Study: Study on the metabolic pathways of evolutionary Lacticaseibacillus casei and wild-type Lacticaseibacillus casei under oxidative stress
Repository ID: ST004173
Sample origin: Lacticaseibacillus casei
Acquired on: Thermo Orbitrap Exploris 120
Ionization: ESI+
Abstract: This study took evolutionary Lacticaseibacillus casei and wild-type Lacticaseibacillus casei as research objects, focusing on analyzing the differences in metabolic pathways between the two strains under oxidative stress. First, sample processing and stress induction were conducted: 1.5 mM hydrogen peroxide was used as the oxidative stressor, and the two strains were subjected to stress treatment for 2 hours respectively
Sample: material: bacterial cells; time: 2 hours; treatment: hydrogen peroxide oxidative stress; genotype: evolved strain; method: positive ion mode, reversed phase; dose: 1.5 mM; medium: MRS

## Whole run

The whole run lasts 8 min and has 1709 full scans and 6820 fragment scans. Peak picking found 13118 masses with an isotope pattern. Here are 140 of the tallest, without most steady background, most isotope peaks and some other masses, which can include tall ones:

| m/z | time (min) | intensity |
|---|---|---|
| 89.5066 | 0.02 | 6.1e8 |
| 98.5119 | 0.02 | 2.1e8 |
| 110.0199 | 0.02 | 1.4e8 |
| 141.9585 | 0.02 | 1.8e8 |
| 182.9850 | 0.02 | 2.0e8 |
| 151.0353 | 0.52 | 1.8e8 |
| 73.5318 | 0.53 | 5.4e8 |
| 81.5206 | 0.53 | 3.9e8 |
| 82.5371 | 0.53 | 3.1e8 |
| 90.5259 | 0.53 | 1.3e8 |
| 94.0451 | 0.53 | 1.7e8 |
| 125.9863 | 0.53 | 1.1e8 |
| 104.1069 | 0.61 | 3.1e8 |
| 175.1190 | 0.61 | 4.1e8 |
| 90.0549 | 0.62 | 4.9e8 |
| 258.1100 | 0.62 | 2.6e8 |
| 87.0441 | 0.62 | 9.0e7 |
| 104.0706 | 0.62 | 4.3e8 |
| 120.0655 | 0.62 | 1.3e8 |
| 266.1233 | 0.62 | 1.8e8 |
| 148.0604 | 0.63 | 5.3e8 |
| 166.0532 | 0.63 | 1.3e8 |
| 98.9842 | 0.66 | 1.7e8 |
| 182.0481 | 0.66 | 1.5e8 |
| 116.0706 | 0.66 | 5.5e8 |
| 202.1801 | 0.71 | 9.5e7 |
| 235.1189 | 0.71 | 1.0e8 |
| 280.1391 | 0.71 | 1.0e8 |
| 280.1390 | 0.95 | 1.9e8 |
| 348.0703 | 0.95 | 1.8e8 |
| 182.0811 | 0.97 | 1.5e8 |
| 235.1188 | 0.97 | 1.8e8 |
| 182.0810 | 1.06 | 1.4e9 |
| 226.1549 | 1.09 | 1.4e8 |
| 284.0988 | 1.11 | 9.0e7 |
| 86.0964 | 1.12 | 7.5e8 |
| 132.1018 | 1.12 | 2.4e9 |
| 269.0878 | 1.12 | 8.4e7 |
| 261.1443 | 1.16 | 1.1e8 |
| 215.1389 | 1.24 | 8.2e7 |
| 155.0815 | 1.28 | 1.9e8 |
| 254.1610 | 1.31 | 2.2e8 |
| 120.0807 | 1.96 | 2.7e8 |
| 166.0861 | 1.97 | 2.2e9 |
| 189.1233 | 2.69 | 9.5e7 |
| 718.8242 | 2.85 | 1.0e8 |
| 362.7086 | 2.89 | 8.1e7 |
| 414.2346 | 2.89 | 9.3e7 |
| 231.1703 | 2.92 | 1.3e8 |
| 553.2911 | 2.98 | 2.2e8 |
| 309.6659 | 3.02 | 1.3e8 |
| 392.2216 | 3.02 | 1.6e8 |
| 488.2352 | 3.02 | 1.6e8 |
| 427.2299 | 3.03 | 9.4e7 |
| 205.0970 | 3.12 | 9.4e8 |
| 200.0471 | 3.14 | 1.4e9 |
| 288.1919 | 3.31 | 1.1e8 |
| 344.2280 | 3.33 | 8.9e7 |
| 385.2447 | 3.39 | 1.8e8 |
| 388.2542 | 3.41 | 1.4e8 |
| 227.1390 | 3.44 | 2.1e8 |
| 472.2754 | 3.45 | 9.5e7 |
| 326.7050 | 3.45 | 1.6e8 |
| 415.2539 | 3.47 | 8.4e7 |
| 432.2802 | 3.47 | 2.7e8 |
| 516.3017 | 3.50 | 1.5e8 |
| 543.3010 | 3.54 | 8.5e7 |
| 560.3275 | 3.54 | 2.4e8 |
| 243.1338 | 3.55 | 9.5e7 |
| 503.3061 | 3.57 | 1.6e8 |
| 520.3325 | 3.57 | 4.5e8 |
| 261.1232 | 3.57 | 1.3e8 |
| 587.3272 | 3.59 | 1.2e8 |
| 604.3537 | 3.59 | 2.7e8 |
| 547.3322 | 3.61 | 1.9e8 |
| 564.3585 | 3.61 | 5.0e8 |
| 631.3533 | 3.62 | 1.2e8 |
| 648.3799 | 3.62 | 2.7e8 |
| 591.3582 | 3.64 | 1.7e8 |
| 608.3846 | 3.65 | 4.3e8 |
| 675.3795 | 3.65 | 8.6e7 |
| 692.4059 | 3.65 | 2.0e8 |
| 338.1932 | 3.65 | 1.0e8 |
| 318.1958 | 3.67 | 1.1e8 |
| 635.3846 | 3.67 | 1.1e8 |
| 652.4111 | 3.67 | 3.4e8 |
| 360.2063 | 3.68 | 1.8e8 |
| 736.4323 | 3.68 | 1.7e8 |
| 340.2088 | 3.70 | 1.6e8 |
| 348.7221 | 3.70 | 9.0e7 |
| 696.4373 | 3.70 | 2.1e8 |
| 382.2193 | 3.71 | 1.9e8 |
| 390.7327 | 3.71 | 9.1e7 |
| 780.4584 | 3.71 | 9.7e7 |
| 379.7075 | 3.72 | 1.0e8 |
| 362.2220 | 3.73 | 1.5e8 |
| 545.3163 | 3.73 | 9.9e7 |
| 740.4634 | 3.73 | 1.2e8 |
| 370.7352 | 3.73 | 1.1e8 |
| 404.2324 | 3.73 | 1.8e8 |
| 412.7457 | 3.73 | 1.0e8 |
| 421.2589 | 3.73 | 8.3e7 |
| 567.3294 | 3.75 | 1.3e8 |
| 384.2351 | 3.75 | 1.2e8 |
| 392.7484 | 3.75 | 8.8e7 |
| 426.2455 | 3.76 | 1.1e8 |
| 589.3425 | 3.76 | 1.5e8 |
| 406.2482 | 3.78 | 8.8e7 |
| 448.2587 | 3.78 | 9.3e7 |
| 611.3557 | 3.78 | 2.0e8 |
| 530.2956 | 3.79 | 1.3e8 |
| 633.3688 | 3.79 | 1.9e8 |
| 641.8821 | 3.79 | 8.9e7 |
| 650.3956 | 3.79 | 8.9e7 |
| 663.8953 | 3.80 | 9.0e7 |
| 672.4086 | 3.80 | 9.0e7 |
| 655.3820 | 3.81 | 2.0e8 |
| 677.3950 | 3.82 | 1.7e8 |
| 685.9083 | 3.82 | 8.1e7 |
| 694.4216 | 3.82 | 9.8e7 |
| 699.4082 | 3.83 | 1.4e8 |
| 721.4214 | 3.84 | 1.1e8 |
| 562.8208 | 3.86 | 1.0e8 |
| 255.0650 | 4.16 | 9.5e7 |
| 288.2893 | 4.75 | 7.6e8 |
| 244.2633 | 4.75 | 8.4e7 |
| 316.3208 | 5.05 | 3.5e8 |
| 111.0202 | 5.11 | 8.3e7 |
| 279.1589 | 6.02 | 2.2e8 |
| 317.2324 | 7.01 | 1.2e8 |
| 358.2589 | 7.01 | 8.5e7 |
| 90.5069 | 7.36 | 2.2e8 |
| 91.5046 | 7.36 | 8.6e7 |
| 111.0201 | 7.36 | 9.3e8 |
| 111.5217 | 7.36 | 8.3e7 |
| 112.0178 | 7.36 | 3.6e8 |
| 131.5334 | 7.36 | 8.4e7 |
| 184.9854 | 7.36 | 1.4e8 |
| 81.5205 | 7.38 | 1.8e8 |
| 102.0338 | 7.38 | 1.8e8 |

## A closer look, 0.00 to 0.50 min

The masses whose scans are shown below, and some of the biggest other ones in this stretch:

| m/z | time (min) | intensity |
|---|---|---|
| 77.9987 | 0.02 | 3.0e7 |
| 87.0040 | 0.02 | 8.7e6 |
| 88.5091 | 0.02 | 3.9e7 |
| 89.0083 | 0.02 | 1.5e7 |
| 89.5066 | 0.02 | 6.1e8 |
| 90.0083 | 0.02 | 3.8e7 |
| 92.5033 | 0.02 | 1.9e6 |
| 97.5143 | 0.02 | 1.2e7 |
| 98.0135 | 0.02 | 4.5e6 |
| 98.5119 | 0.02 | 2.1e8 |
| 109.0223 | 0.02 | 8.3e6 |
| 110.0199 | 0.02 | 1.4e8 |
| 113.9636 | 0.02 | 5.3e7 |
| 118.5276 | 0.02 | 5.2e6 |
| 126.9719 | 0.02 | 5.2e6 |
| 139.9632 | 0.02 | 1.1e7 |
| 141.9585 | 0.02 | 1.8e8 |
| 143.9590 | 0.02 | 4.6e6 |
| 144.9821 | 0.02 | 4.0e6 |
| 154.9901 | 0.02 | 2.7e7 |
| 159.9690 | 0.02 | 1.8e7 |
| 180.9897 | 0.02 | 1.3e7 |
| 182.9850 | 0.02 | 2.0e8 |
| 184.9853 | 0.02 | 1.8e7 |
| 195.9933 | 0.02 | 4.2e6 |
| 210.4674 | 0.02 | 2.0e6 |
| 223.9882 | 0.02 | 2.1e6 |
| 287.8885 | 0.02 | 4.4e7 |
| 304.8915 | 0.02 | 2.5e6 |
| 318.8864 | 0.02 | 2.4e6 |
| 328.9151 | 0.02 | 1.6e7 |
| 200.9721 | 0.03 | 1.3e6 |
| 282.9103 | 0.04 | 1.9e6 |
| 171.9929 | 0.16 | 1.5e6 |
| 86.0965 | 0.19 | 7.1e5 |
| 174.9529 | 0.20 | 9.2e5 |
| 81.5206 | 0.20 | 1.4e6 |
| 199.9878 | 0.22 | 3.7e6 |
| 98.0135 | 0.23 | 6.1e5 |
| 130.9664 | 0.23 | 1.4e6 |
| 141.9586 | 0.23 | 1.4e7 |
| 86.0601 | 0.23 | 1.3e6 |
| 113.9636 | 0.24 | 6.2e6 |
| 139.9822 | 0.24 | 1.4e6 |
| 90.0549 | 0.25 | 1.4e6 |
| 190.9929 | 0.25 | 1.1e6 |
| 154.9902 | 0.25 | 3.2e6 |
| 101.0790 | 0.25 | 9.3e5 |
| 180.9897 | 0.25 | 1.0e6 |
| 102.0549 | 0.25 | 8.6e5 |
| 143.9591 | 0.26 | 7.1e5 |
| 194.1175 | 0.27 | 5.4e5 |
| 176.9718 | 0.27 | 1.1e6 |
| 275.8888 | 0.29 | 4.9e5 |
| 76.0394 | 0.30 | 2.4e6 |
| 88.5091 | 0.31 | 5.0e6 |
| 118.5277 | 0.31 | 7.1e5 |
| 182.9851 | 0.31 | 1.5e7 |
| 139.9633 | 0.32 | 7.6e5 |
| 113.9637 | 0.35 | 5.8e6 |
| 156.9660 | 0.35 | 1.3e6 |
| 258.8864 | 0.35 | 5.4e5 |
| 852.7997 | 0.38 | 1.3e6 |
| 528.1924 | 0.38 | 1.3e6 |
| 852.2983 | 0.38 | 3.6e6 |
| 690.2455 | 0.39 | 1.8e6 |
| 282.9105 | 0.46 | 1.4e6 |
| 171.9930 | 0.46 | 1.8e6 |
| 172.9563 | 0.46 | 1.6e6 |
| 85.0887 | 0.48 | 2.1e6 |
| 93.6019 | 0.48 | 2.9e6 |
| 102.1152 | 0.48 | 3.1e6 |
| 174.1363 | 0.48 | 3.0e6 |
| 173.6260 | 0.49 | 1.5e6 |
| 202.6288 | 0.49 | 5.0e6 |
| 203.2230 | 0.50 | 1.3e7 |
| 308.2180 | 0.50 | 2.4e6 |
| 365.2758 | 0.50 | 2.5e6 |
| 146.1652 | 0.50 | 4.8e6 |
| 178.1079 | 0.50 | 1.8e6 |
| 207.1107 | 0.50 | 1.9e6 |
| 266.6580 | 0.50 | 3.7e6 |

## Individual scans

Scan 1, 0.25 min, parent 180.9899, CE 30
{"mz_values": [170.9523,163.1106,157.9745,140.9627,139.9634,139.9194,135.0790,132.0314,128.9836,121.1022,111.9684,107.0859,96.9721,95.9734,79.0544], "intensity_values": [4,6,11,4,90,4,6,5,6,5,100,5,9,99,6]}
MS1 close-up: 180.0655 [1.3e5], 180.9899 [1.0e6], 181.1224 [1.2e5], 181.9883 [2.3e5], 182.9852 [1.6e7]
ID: Ion formula probably C6H6KO4+. Another ion of the same compound would help confirm this. Much of the strong signal is not assigned to this ion.

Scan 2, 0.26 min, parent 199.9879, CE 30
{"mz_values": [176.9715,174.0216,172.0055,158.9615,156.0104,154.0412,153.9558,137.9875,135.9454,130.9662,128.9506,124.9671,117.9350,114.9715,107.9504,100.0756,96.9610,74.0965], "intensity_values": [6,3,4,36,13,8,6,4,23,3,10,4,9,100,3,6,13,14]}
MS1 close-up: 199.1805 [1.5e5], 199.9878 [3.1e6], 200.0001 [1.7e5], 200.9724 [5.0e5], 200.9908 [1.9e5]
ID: Likely inorganic or metal-containing ion. (p = 0.80)

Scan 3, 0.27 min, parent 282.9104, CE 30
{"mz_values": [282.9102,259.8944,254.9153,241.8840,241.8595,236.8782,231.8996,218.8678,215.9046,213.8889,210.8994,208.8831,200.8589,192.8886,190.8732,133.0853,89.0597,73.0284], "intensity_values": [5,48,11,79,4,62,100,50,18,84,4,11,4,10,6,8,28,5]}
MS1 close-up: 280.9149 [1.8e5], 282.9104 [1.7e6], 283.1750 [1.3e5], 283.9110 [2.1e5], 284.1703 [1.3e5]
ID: Likely inorganic or metal-containing ion. (p = 0.80)

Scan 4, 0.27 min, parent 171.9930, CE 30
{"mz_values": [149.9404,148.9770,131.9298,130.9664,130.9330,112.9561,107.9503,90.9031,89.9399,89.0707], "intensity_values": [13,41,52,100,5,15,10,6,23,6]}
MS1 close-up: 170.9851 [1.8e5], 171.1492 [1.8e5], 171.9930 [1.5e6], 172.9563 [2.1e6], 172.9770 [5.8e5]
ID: Likely inorganic or metal-containing ion. (p = 0.80)

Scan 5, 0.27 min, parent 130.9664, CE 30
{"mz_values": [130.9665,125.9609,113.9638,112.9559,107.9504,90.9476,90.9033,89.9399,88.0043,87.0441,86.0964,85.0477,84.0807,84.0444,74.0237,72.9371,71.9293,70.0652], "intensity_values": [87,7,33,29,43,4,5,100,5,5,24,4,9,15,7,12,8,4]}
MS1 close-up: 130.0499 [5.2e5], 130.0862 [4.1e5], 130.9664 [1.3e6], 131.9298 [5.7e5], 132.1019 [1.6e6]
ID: Likely iron adduct ion: FeC2H5NO2+. (p = 0.97)

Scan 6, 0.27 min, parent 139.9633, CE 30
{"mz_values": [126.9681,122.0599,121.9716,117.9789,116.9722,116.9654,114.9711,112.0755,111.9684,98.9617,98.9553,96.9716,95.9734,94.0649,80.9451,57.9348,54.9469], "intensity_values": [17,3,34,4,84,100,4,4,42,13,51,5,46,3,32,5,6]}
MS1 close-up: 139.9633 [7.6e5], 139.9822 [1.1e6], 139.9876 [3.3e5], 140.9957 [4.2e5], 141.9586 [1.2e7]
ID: Likely inorganic or metal-containing ion. (p = 0.80) The spectrum may be mixed.

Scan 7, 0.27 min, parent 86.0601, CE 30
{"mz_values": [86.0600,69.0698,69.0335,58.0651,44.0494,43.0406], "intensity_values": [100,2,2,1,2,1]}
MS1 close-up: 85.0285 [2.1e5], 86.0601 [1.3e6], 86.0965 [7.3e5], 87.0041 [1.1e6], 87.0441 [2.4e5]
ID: C4H8NO+; most likely C4H7NO as [M+H]+. No structure assigned. (p = 0.98).
Peak formulas, by exact mass:
  44.0494: C2H6N+ (loss of C2H2O)
  58.0651: C3H8N+ (loss of CO)
  69.0335: C4H5O+ (loss of NH3)
  86.0600: C4H8NO+ (precursor)

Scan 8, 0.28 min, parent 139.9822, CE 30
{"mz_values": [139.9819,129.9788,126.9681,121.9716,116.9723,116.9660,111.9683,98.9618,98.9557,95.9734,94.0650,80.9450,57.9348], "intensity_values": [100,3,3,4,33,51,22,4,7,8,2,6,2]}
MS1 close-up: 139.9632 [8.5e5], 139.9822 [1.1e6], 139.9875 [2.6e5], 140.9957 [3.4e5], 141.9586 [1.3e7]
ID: Likely inorganic or metal-containing ion. (p = 0.80) The spectrum may be mixed.

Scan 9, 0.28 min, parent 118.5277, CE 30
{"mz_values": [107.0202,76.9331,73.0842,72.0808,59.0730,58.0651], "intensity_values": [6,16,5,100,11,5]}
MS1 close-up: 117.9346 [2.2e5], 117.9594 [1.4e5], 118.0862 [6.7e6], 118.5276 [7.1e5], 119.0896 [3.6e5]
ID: No confident match or formula. The spectrum may be mixed.

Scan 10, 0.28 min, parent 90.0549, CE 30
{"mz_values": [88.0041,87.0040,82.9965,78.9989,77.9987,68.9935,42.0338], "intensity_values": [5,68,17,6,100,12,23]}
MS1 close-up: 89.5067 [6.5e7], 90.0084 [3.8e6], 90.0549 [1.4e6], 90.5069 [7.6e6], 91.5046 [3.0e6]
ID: Ion formula C3H8NO2+; adduct and structure open. Much of the strong signal is not assigned to this ion. The spectrum may be mixed.

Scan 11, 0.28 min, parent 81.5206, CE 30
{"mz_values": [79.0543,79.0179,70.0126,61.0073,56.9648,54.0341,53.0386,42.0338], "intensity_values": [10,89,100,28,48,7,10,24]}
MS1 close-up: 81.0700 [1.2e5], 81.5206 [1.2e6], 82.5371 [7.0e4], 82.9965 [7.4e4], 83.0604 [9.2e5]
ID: No confident match or formula.

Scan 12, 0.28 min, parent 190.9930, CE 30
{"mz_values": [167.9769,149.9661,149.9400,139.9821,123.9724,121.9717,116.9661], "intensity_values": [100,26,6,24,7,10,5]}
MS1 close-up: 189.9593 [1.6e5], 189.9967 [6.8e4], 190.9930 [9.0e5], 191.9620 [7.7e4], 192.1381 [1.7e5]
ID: Likely inorganic or metal-containing ion. (p = 0.80)

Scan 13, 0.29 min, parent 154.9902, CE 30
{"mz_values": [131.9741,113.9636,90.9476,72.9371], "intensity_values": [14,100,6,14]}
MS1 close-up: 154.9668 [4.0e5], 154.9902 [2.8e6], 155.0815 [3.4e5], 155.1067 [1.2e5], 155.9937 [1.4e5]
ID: Likely inorganic or metal-containing ion. (p = 0.80)

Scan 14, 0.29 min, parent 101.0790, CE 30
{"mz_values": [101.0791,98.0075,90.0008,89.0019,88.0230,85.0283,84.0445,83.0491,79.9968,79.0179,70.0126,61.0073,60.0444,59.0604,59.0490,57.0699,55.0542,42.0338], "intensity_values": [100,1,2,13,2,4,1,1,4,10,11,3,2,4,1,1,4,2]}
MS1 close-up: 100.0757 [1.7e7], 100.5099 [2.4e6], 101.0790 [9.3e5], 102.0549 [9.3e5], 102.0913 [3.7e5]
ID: Unknown. The spectrum may be mixed.

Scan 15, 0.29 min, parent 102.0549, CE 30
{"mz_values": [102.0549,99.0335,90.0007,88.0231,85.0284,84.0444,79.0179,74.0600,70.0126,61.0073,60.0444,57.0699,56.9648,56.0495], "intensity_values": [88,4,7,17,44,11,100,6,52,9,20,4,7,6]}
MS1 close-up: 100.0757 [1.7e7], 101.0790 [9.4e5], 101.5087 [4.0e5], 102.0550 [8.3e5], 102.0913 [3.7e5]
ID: C4H8NO2+; most likely C4H7NO2 as [M+H]+. No structure assigned. The spectrum may be mixed.

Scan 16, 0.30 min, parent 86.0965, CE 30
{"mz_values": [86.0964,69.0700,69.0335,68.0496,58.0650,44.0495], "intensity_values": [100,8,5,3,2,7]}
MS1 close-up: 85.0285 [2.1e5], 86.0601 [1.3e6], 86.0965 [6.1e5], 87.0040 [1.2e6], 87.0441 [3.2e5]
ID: C5H12N+; most likely C5H11N as [M+H]+. No structure assigned. (p = 0.76) The spectrum may be mixed.
Peak formulas, by exact mass:
  44.0495: C2H6N+ (loss of C3H6)
  58.0650: C3H8N+ (loss of C2H4)
  69.0700: C5H9+ (loss of NH3)
  86.0964: C5H12N+ (precursor)

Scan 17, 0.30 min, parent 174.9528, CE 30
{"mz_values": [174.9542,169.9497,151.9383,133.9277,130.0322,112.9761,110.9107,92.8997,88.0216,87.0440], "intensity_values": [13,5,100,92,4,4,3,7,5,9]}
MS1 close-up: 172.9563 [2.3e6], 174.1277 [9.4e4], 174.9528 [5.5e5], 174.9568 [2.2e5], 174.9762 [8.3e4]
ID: Likely inorganic or metal-containing ion. (p = 0.80)

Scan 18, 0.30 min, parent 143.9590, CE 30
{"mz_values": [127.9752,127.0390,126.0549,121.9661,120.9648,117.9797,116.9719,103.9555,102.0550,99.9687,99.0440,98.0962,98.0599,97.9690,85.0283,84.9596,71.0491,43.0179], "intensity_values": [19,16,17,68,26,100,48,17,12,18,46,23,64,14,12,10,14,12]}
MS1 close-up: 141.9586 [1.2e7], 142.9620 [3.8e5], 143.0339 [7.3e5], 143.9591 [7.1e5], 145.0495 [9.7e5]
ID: Mass differences fit CO2 to 99.9687.

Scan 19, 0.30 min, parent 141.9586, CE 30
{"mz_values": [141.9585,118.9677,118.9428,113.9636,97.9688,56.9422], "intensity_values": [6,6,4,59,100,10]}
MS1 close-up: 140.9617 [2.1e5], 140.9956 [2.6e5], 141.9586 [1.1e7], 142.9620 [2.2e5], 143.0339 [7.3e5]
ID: Likely inorganic or metal-containing ion. (p = 0.80)

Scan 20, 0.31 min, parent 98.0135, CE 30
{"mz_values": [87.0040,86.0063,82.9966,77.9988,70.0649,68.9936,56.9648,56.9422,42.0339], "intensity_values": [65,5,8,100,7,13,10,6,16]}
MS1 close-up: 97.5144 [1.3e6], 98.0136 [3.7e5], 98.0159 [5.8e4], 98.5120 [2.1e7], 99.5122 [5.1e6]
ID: Likely inorganic or metal-containing ion. This scan alone may not settle the call. (p = 0.78) The spectrum may be mixed.

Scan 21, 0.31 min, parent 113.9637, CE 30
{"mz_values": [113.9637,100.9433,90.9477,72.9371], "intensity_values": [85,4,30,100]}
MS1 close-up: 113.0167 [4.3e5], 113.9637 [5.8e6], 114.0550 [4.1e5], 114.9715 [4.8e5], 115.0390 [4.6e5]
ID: Likely iron adduct ion: FeC2H4NO+. (p = 0.97)

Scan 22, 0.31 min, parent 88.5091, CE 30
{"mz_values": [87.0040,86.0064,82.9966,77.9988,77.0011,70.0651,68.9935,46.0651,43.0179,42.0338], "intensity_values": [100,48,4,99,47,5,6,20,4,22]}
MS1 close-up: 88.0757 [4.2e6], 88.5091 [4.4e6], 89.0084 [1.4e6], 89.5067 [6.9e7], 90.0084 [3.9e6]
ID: Unknown. The spectrum may be mixed.

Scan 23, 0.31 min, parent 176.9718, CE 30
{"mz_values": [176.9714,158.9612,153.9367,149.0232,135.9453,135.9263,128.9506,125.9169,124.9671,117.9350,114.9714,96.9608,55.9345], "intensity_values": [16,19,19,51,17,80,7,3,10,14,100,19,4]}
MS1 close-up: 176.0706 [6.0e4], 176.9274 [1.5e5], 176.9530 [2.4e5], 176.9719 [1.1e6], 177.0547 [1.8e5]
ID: Likely inorganic or metal-containing ion. (p = 0.80)

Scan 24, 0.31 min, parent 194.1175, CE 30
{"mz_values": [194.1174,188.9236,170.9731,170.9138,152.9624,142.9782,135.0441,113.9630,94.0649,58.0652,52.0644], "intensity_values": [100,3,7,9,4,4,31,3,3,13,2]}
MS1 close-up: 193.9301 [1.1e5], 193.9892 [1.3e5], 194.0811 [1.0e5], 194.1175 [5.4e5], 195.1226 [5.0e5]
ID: Mass differences fit C3H9N to 135.0441. Fragments with one fitting formula: 94.0649 C6H8N+, 58.0652 C3H8N+.

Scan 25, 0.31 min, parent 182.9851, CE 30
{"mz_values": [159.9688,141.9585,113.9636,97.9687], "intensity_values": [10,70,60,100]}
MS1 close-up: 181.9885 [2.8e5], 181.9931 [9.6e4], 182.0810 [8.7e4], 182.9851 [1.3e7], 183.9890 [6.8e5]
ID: Likely inorganic or metal-containing ion. (p = 0.80)

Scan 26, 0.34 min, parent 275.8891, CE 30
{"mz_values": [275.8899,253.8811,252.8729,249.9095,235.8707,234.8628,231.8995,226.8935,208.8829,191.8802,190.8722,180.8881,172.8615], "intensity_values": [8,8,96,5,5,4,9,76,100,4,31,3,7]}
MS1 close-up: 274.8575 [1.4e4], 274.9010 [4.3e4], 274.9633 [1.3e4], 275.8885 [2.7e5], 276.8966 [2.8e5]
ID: Likely inorganic or metal-containing ion. (p = 0.80)

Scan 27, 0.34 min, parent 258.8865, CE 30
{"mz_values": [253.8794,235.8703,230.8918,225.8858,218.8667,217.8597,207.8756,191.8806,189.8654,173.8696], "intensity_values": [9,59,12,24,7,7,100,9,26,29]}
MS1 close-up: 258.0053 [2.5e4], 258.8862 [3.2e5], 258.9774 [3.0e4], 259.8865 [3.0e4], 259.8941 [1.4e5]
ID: Likely iron adduct ion: Fe2C4H5NO5+. (p = 0.76)

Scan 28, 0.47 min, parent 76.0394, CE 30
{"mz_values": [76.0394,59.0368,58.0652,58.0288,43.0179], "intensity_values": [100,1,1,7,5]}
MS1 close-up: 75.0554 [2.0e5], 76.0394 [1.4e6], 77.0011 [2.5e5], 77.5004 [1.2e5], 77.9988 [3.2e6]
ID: Tentatively Acetohydroxamic acid, CC(=O)NO (C2H5NO2, [M+H]+). (p = 0.54).
Peak formulas, by exact mass:
  58.0288: C2H4NO+ (loss of H2O)
  76.0394: C2H6NO2+ (precursor)
Chance of each structure for C2H5NO2 [M+H]+:
  Acetohydroxamic acid, CC(=O)NO (0.54)
  Glycine, NCC(=O)O (0.06)
  something else (0.40)

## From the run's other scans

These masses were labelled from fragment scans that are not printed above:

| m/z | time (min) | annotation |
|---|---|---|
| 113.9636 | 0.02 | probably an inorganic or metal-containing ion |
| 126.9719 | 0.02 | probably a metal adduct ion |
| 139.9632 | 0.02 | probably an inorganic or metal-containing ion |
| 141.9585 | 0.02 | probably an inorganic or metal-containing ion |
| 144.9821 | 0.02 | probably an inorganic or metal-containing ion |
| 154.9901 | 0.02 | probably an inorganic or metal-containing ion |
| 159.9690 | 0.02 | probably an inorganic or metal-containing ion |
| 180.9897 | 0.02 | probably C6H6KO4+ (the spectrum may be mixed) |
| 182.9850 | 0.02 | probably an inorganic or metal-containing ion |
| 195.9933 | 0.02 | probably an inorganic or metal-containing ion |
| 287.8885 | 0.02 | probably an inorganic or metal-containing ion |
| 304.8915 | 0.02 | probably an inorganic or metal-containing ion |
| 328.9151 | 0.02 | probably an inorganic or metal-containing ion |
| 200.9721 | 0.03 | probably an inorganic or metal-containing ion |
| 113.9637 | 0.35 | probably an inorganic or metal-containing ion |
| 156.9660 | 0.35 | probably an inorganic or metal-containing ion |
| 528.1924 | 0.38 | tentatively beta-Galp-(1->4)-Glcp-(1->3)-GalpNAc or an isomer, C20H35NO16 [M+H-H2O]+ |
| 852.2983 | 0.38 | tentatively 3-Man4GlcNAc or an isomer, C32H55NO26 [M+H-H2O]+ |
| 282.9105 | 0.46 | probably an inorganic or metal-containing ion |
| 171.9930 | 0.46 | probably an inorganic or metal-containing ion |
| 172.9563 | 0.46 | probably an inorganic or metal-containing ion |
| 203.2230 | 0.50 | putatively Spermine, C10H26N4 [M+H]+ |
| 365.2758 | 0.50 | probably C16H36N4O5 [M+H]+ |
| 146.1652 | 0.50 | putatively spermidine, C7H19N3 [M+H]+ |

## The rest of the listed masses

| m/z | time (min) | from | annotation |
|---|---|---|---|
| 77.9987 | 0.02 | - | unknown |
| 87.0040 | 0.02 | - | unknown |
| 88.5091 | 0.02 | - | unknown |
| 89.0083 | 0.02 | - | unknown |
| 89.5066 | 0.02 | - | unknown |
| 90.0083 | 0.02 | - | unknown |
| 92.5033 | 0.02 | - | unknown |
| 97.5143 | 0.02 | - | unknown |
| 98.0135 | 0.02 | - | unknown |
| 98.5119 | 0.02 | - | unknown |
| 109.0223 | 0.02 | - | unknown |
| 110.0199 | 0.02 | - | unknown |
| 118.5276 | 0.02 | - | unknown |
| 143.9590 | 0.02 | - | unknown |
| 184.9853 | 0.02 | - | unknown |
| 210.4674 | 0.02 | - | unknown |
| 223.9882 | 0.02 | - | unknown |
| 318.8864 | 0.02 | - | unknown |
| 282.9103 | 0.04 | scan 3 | probably an inorganic or metal-containing ion |
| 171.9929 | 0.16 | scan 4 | probably an inorganic or metal-containing ion |
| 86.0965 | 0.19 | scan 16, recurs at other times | probably C5H11N [M+H]+ (the spectrum may be mixed) (perhaps background, or a peak's tail) |
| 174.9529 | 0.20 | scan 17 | probably an inorganic or metal-containing ion |
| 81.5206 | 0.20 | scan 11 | unknown |
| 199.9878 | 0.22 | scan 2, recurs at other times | probably an inorganic or metal-containing ion (perhaps background, or a peak's tail) |
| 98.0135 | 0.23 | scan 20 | probably an inorganic or metal-containing ion |
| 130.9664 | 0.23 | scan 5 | probably an iron adduct ion |
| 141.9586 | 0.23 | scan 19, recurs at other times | probably an inorganic or metal-containing ion (perhaps background, or a peak's tail) |
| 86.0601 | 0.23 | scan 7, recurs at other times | probably C4H7NO [M+H]+ (perhaps background, or a peak's tail) |
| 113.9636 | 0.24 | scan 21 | probably an iron adduct ion |
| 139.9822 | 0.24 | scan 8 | probably an inorganic or metal-containing ion |
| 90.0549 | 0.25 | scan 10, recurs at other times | probably C3H8NO2+ (the spectrum may be mixed) (perhaps background, or a peak's tail) |
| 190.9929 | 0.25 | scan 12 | probably an inorganic or metal-containing ion |
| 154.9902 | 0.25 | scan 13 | probably an inorganic or metal-containing ion |
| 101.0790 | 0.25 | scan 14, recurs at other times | unknown (perhaps background, or a peak's tail) |
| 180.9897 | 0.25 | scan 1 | tentatively C6H6KO4+ (the spectrum may be mixed) |
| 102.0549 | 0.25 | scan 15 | probably C4H7NO2 [M+H]+ (the spectrum may be mixed) |
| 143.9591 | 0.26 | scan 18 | unknown |
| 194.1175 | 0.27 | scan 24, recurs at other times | unknown (perhaps background, or a peak's tail) |
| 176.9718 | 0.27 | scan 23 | probably an inorganic or metal-containing ion |
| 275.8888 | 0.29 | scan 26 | probably an inorganic or metal-containing ion |
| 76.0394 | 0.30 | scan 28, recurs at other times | tentatively Acetohydroxamic acid, C2H5NO2 [M+H]+ (perhaps background, or a peak's tail) |
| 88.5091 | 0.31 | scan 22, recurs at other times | unknown (perhaps background, or a peak's tail) |
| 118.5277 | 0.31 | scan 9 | unknown |
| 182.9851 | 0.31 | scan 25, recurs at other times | probably an inorganic or metal-containing ion (perhaps background, or a peak's tail) |
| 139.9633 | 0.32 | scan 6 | probably an inorganic or metal-containing ion |
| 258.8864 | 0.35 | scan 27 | probably an iron adduct ion |
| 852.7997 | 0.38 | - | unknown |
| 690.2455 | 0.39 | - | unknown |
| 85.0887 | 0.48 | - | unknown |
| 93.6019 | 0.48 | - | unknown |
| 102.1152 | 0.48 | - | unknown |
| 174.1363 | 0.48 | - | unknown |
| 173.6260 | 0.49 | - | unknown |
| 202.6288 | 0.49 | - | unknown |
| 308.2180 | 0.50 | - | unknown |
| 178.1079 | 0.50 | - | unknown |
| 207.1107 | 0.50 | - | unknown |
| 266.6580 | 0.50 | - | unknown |